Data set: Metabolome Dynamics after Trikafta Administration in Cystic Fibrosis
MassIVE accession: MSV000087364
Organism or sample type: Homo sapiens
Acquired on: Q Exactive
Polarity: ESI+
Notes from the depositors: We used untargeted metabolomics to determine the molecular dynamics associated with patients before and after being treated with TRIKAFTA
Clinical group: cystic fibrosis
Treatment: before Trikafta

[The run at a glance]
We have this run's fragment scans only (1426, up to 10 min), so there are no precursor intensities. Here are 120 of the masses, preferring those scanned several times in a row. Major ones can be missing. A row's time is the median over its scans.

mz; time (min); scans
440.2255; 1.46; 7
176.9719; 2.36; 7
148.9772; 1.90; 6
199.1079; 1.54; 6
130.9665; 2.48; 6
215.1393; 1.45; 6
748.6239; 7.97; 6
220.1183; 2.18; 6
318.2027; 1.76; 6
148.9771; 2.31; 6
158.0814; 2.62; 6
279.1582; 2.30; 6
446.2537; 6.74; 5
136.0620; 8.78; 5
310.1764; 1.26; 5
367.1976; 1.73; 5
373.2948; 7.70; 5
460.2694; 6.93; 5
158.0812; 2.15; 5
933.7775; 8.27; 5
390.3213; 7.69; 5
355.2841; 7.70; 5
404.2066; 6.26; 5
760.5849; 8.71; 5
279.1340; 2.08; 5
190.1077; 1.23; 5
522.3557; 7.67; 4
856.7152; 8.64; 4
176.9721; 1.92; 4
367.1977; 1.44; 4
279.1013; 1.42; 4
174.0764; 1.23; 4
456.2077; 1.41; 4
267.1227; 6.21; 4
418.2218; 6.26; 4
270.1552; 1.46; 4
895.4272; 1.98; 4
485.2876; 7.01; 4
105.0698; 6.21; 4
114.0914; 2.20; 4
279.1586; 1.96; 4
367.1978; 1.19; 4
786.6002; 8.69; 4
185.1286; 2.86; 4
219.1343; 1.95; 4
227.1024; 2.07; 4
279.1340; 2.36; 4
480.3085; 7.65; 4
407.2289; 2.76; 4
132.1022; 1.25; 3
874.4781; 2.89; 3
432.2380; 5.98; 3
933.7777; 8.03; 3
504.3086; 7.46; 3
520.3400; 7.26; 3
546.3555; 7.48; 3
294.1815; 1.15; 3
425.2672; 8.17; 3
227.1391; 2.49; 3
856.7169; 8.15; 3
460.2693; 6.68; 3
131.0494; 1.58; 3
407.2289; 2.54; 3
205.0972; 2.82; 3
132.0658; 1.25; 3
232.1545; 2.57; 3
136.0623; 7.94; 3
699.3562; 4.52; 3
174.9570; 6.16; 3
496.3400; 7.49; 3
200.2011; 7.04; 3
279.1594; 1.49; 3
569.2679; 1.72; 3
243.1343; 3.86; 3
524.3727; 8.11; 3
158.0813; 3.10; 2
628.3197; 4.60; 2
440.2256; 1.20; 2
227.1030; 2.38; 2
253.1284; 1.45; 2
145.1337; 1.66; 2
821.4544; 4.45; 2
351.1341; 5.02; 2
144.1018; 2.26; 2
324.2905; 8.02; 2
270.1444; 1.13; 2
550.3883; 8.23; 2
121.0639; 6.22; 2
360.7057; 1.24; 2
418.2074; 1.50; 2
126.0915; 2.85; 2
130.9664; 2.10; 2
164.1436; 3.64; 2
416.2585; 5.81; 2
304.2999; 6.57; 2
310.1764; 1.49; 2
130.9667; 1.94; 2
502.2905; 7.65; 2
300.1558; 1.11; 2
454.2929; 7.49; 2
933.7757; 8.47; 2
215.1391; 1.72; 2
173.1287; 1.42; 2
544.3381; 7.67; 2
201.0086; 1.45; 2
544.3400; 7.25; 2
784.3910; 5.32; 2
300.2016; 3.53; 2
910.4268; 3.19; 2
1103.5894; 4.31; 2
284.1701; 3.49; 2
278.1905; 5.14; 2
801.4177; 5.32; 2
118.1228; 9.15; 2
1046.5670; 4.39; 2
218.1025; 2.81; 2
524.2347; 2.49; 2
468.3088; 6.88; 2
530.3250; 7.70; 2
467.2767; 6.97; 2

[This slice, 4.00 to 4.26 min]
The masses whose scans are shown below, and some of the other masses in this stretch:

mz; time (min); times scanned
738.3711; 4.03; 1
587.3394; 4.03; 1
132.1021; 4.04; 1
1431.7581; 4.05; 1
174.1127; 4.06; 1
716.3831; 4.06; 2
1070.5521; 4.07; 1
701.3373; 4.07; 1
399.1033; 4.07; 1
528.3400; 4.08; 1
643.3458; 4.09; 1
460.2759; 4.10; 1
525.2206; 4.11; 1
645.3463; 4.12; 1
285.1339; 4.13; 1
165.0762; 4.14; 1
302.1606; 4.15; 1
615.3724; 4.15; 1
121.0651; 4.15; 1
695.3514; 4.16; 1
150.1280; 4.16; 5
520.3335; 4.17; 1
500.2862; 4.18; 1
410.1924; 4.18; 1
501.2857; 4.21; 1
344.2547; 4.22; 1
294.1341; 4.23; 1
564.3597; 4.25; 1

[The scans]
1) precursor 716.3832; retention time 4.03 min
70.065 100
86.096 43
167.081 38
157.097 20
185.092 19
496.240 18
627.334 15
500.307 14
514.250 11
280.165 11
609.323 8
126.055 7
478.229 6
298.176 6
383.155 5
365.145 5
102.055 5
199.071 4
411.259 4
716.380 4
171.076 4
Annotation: Likely formula C31H53N7O12 ([M+H]+, ion C31H54N7O12+). Class: Polypeptides.
Peaks:
70.065: C4H8N+
86.096: C5H12N+
102.055: C4H8NO2+
126.055: C6H8NO2+
157.097: C7H13N2O2+
167.081: C8H11N2O2+
171.076: C7H11N2O3+
185.092: C8H13N2O3+
199.071: C8H11N2O4+
280.165: C14H22N3O3+
298.176: C14H24N3O4+
514.250: C22H36N5O9+
609.323: C28H45N6O9+
627.334: C28H47N6O10+ (C3H7NO2 lost)
716.380: C31H54N7O12+ precursor

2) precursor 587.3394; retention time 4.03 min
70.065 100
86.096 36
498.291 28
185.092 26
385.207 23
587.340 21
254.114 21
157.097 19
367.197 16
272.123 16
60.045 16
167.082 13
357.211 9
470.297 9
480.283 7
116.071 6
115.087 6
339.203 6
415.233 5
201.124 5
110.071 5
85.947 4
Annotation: Likely formula C26H46N6O9 ([M+H]+, ion C26H47N6O9+). Class: Polypeptides.
Peaks:
60.045: C2H6NO+
70.065: C4H8N+
86.096: C5H12N+
110.071: C5H8N3+
115.087: C5H11N2O+
116.071: C5H10NO2+
157.097: C7H13N2O2+
167.082: C8H11N2O2+
185.092: C8H13N2O3+
201.124: C9H17N2O3+
254.114: C11H16N3O4+
272.123: C11H18N3O5+
339.203: C16H27N4O4+
385.207: C17H29N4O6+
415.233: C21H35O8+
470.297: C22H40N5O6+
480.283: C23H38N5O6+
498.291: C23H40N5O7+ (C3H7NO2 lost)
587.340: C26H47N6O9+ precursor

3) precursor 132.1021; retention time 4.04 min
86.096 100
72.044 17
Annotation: Likely formula C6H13NO2 ([M+H]+, ion C6H14NO2+).
Structure candidates for C6H13NO2 [M+H]+, most likely first:
Leucine, CC(C)CC(N)C(=O)O: 0.16
Isoleucine, CCC(C)C(N)C(=O)O: 0.10
none of these: 0.74
Peaks:
72.044: C3H6NO+ (C3H8O lost)
86.096: C5H12N+ (CH2O2 lost)

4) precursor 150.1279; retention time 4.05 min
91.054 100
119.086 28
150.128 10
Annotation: Ion formula C10H16N+; adduct and structure open.
Peaks:
91.054: C7H7+ (C3H9N lost)
119.086: C9H11+ (CH5N lost)
150.128: C10H16N+ precursor

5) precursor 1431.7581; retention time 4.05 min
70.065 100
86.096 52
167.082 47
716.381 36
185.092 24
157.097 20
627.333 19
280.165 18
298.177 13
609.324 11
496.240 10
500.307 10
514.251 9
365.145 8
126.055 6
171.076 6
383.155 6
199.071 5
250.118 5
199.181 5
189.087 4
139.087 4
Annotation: Appears at about the same time as scan 1, and the two masses fit one molecule, C31H53N7O12, as [M+H]+ there and [2M+H]+ here. That would make the ion C62H107N14O24+.
Peaks:
70.065: C4H8N+
86.096: C5H12N+
126.055: C6H8NO2+
139.087: C7H11N2O+
157.097: C7H13N2O2+
167.082: C8H11N2O2+
171.076: C7H11N2O3+
185.092: C8H13N2O3+
189.087: C7H13N2O4+
199.071: C8H11N2O4+
199.181: C11H23N2O+
250.118: C12H16N3O3+
280.165: C14H22N3O3+

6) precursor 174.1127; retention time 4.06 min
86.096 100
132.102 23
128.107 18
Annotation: [M+H]+ of C8H15NO3; a weak lead is N-acetyl-l-leucine, CC(=O)NC(CC(C)C)C(=O)O or something close to it. Class: Carboxylic acids and derivatives.
Peaks:
86.096: C5H12N+ (C3H4O3 lost)
128.107: C7H14NO+ (CH2O2 lost)
132.102: C6H14NO2+ (C2H2O lost)

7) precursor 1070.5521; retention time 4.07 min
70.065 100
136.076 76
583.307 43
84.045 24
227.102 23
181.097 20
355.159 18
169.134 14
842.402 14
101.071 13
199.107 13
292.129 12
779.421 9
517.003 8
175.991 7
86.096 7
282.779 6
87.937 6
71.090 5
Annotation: Fragments with one fitting formula: 169.134 C9H17N2O+, 136.076 C8H10NO+, 101.071 C4H9N2O+, 86.096 C5H12N+, 84.045 C4H6NO+, 70.065 C4H8N+.

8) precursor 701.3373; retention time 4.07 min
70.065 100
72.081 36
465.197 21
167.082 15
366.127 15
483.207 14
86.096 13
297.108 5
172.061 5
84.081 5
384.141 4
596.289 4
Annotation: Fragments with one fitting formula: 167.082 C8H11N2O2+, 86.096 C5H12N+, 72.081 C4H10N+, 70.065 C4H8N+.

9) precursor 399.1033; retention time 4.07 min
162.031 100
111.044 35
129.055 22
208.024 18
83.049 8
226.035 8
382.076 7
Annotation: Candidate ion formulas, none certain: C16H19N2O10+ 0.90. Top candidate: [M+H]+ of C16H18N2O10. Under C16H19N2O10+: assigned product ions: 382.076 C16H16NO10+, 226.035 C9H8NO6+, 208.024 C9H6NO5+, 129.055 C6H9O3+, 111.044 C6H7O2+, 83.049 C5H7O+.

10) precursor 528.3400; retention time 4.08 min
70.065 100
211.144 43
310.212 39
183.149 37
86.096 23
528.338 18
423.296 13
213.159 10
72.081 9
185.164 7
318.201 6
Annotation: Likely formula C25H45N5O7 ([M+H]+, ion C25H46N5O7+).
Peaks:
70.065: C4H8N+
72.081: C4H10N+
86.096: C5H12N+
183.149: C10H19N2O+
185.164: C10H21N2O+
211.144: C11H19N2O2+
213.159: C11H21N2O2+
310.212: C16H28N3O3+
318.201: C14H28N3O5+
423.296: C22H39N4O4+
528.338: C25H46N5O7+ precursor

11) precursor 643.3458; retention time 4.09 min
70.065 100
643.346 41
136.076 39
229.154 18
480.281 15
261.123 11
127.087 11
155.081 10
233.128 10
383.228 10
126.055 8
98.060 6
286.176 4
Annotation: Likely formula C32H46N6O8 ([M+H]+, ion C32H47N6O8+). Class: Polypeptides.
Structure candidates for C32H46N6O8 [M+H]+, most likely first:
CCC(C)C(NC(=O)C1CCCN1C(=O)CNC(=O)C1CCCN1C(=O)C1CCCN1C(=O)C(N)Cc1ccc(O)cc1)C(=O)O (in silico): 0.09
CC(C)CC(NC(=O)C1CCCN1C(=O)CNC(=O)C1CCCN1C(=O)C1CCCN1C(=O)C(N)Cc1ccc(O)cc1)C(=O)O (in silico): 0.07
none of these: 0.84
Peaks:
70.065: C4H8N+
98.060: C5H8NO+
126.055: C6H8NO2+
127.087: C6H11N2O+
136.076: C8H10NO+
155.081: C7H11N2O2+
229.154: C11H21N2O3+
233.128: C13H17N2O2+
261.123: C14H17N2O3+
286.176: C13H24N3O4+
383.228: C18H31N4O5+
480.281: C23H38N5O6+
643.346: C32H47N6O8+ precursor

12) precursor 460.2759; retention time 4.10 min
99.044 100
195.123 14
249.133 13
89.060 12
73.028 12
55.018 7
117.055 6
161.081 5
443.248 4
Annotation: Likely formula C19H38O11 ([M+NH4]+, ion C19H42NO11+).
Structure candidates for C19H38O11 [M+NH4]+, most likely first:
O=C(O)CCOCCOCCOCCOCCOCCOCCOCCOCCO: 0.20
O=C(CCOCCOCCOCCOCCO)OCCOCCOCCOCCO (in silico): 0.15
none of these: 0.65
Peaks:
55.018: C3H3O+
73.028: C3H5O2+
89.060: C4H9O2+
99.044: C5H7O2+
117.055: C5H9O3+
161.081: C7H13O4+
195.123: C8H19O5+
249.133: C11H21O6+
443.248: C19H39O11+ (NH3 lost)

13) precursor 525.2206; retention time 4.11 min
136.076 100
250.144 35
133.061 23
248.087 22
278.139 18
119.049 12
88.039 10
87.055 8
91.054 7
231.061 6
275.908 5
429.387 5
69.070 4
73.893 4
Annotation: Fragments with one fitting formula: 136.076 C8H10NO+, 91.054 C7H7+, 88.039 C3H6NO2+, 87.055 C3H7N2O+.

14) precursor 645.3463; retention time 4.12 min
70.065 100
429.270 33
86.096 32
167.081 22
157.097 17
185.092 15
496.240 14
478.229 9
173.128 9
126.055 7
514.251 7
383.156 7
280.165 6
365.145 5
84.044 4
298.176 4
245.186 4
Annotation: Likely formula C28H48N6O11 ([M+H]+, ion C28H49N6O11+). Class: Polypeptides.
Peaks:
70.065: C4H8N+
84.044: C4H6NO+
86.096: C5H12N+
126.055: C6H8NO2+
157.097: C7H13N2O2+
167.081: C8H11N2O2+
173.128: C8H17N2O2+
185.092: C8H13N2O3+
245.186: C12H25N2O3+
280.165: C14H22N3O3+
298.176: C14H24N3O4+
478.229: C21H36NO11+
496.240: C22H34N5O8+
514.251: C22H36N5O9+

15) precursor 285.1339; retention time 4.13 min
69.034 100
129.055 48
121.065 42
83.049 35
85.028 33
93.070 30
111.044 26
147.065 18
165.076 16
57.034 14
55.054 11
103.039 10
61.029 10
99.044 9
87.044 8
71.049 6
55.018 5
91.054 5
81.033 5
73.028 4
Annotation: Likely formula C14H20O6 ([M+H]+, ion C14H21O6+).
Structure candidates for C14H20O6 [M+H]+, most likely first:
Cc1ccc(C2OCC(O)C(C(O)C(O)CO)O2)cc1: 0.11
Cc1ccc(C2OC(CO)C(O)C(C(O)CO)O2)cc1: 0.09
OCC(O)C1OCc2ccccc2COC1C(O)CO: 0.06
none of these: 0.74
Peaks:
55.018: C3H3O+
55.054: C4H7+
57.034: C3H5O+
61.029: C2H5O2+
69.034: C4H5O+
71.049: C4H7O+
73.028: C3H5O2+
81.033: C5H5O+
83.049: C5H7O+
85.028: C4H5O2+
87.044: C4H7O2+
91.054: C7H7+
93.070: C7H9+
99.044: C5H7O2+
103.039: C4H7O3+
111.044: C6H7O2+
121.065: C8H9O+
129.055: C6H9O3+
147.065: C6H11O4+
165.076: C6H13O5+

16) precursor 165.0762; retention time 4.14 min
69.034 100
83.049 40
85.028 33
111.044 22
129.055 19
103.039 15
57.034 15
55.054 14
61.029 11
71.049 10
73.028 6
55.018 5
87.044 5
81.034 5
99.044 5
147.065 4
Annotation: Ion formula C6H13O5+; adduct and structure open.
Peaks:
55.018: C3H3O+
55.054: C4H7+
57.034: C3H5O+
61.029: C2H5O2+
69.034: C4H5O+
71.049: C4H7O+ (C2H6O4 lost)
73.028: C3H5O2+ (C3H8O3 lost)
81.034: C5H5O+
83.049: C5H7O+
85.028: C4H5O2+
87.044: C4H7O2+ (C2H6O3 lost)
99.044: C5H7O2+
103.039: C4H7O3+ (C2H6O2 lost)
111.044: C6H7O2+ (3 H2O lost)
129.055: C6H9O3+ (2 H2O lost)
147.065: C6H11O4+ (H2O lost)

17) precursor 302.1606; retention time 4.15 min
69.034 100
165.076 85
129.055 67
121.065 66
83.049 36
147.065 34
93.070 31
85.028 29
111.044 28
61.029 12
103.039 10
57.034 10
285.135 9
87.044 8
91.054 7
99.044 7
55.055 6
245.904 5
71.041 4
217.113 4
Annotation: Appears at about the same time as scan 15, and together they fit one molecule, C14H20O6, as [M+H]+ there and [M+NH4]+ here. The ion is then C14H24NO6+.
Structure candidates for C14H20O6 [M+NH4]+, most likely first:
Cc1ccc(C2OC(CO)C(O)C(C(O)CO)O2)cc1: 0.17
Cc1ccc(C2OCC(O)C(C(O)C(O)CO)O2)cc1: 0.12
none of these: 0.71
Peaks:
55.055: C4H7+
57.034: C3H5O+
61.029: C2H5O2+
69.034: C4H5O+
83.049: C5H7O+
85.028: C4H5O2+
87.044: C4H7O2+
91.054: C7H7+
93.070: C7H9+
99.044: C5H7O2+
103.039: C4H7O3+
111.044: C6H7O2+
121.065: C8H9O+
129.055: C6H9O3+
147.065: C6H11O4+
165.076: C6H13O5+
285.135: C14H21O6+ (NH3 lost)

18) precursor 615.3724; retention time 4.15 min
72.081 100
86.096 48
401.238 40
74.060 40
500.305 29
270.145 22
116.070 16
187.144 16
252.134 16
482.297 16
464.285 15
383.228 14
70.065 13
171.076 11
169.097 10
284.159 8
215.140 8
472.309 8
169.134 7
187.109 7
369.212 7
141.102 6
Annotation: Best ion formula, uncertain: C28H51N6O9+.
Structure candidates for C28H50N6O9 [M+H]+, most likely first:
CCC(C)C(N)C(=O)NC(C(=O)NC(CO)C(=O)NC(C(=O)NC(C(=O)N1CCCC1C(=O)O)C(C)C)C(C)C)C(C)O (in silico): 0.12
none of these: 0.88
Peaks:
70.065: C4H8N+
72.081: C4H10N+
74.060: C3H8NO+
86.096: C5H12N+
116.070: C5H10NO2+
141.102: C7H13N2O+
169.097: C8H13N2O2+
169.134: C9H17N2O+
171.076: C7H11N2O3+
187.109: C8H15N2O3+
187.144: C9H19N2O2+
252.134: C12H18N3O3+
270.145: C12H20N3O4+
401.238: C18H33N4O6+
482.297: C23H40N5O6+

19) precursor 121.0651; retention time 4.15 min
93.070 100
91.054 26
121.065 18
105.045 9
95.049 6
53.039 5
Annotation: Ion formula C8H9O+; adduct and structure open. Class: Benzene and substituted derivatives.
Peaks:
53.039: C4H5+ (C4H4O lost)
91.054: C7H7+ (CH2O lost)
93.070: C7H9+ (CO lost)
95.049: C6H7O+ (C2H2 lost)
121.065: C8H9O+ precursor

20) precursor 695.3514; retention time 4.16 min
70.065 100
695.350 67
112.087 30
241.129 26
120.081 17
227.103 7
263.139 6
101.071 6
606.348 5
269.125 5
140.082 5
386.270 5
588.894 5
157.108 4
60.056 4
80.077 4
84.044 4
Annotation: Fragments with one fitting formula: 120.081 C8H10N+, 112.087 C5H10N3+, 101.071 C4H9N2O+, 70.065 C4H8N+.

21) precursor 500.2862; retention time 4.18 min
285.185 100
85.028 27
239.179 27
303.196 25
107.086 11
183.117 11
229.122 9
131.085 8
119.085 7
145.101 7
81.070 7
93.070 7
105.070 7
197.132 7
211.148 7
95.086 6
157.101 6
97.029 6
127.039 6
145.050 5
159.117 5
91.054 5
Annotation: Likely formula C25H38O9 ([M+NH4]+, ion C25H42NO9+).
Structure candidates for C25H38O9 [M+NH4]+, most likely first:
2-Glucopyranosylatractyligenin, C=C1C2CCC3C4(C)CC(OC5OC(CO)C(O)C(O)C5O)CC(C(=O)O)C4CCC3(C2)C1O: 0.31
none of these: 0.69
Peaks:
81.070: C6H9+
85.028: C4H5O2+
91.054: C7H7+
93.070: C7H9+
95.086: C7H11+
97.029: C5H5O2+
105.070: C8H9+
107.086: C8H11+
119.085: C9H11+
127.039: C6H7O3+
131.085: C10H11+
145.050: C6H9O4+
145.101: C11H13+
157.101: C12H13+
159.117: C12H15+
183.117: C14H15+
197.132: C15H17+
211.148: C16H19+
229.122: C15H17O2+
239.179: C18H23+
303.196: C19H27O3+

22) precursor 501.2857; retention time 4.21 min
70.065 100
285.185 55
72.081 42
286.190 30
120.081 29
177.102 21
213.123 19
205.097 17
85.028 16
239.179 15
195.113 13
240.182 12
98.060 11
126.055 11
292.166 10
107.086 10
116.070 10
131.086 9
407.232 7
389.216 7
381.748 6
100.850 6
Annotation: Fragments with one fitting formula: 126.055 C6H8NO2+, 120.081 C8H10N+, 116.070 C5H10NO2+, 107.086 C8H11+, 98.060 C5H8NO+, 85.028 C4H5O2+, 72.081 C4H10N+, 70.065 C4H8N+.

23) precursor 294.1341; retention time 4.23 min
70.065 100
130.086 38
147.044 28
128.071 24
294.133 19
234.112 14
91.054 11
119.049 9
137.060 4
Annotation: Likely formula C15H19NO5 ([M+H]+, ion C15H20NO5+). Class: Carboxylic acids and derivatives.
Peaks:
70.065: C4H8N+
91.054: C7H7+
119.049: C8H7O+
128.071: C6H10NO2+
130.086: C6H12NO2+
137.060: C8H9O2+
147.044: C9H7O2+
234.112: C13H16NO3+ (C2H4O2 lost)
294.133: C15H20NO5+ precursor

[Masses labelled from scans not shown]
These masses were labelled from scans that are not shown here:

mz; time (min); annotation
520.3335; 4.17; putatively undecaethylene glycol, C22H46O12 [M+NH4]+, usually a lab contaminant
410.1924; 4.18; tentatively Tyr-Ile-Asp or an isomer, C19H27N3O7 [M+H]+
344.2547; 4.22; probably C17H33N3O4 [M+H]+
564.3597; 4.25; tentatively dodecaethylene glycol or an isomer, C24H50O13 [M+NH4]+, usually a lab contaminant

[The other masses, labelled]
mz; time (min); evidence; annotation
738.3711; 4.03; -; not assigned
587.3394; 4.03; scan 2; probably C26H46N6O9 [M+H]+
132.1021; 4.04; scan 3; probably C6H13NO2 [M+H]+
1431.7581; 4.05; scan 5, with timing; probably [2M+H]+ of the molecule that gives 716.3831 (C31H53N7O12)
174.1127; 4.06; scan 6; tentatively N-acetyl-l-leucine or an isomer, C8H15NO3 [M+H]+
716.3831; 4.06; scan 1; probably C31H53N7O12 [M+H]+
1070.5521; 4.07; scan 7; not assigned
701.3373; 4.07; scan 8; not assigned
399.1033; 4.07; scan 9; not assigned
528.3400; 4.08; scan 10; probably C25H45N5O7 [M+H]+
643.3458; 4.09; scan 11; probably C32H46N6O8 [M+H]+
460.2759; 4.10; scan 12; probably C19H38O11 [M+NH4]+
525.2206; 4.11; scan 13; not assigned
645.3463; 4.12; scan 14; probably C28H48N6O11 [M+H]+
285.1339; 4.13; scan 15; probably C14H20O6 [M+H]+
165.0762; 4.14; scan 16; C6H13O5+
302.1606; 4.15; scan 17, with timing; probably [M+NH4]+ of the molecule that gives 285.1339 (C14H20O6)
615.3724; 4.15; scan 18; tentatively C28H51N6O9+
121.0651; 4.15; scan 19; C8H9O+
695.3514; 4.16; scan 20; not assigned
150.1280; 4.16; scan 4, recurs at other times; C10H16N+ (perhaps background, or a peak's tail)
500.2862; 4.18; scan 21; probably C25H38O9 [M+NH4]+
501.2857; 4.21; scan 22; not assigned
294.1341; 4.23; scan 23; probably C15H19NO5 [M+H]+

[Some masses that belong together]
- At 4.06 min, 2 masses probably come from one molecule, C31H53N7O12: 716.3831 [M+H]+ and 1431.7581 [2M+H]+.
- At 4.13 min, 2 masses probably come from one molecule, C14H20O6: 285.1339 [M+H]+ and 302.1606 [M+NH4]+.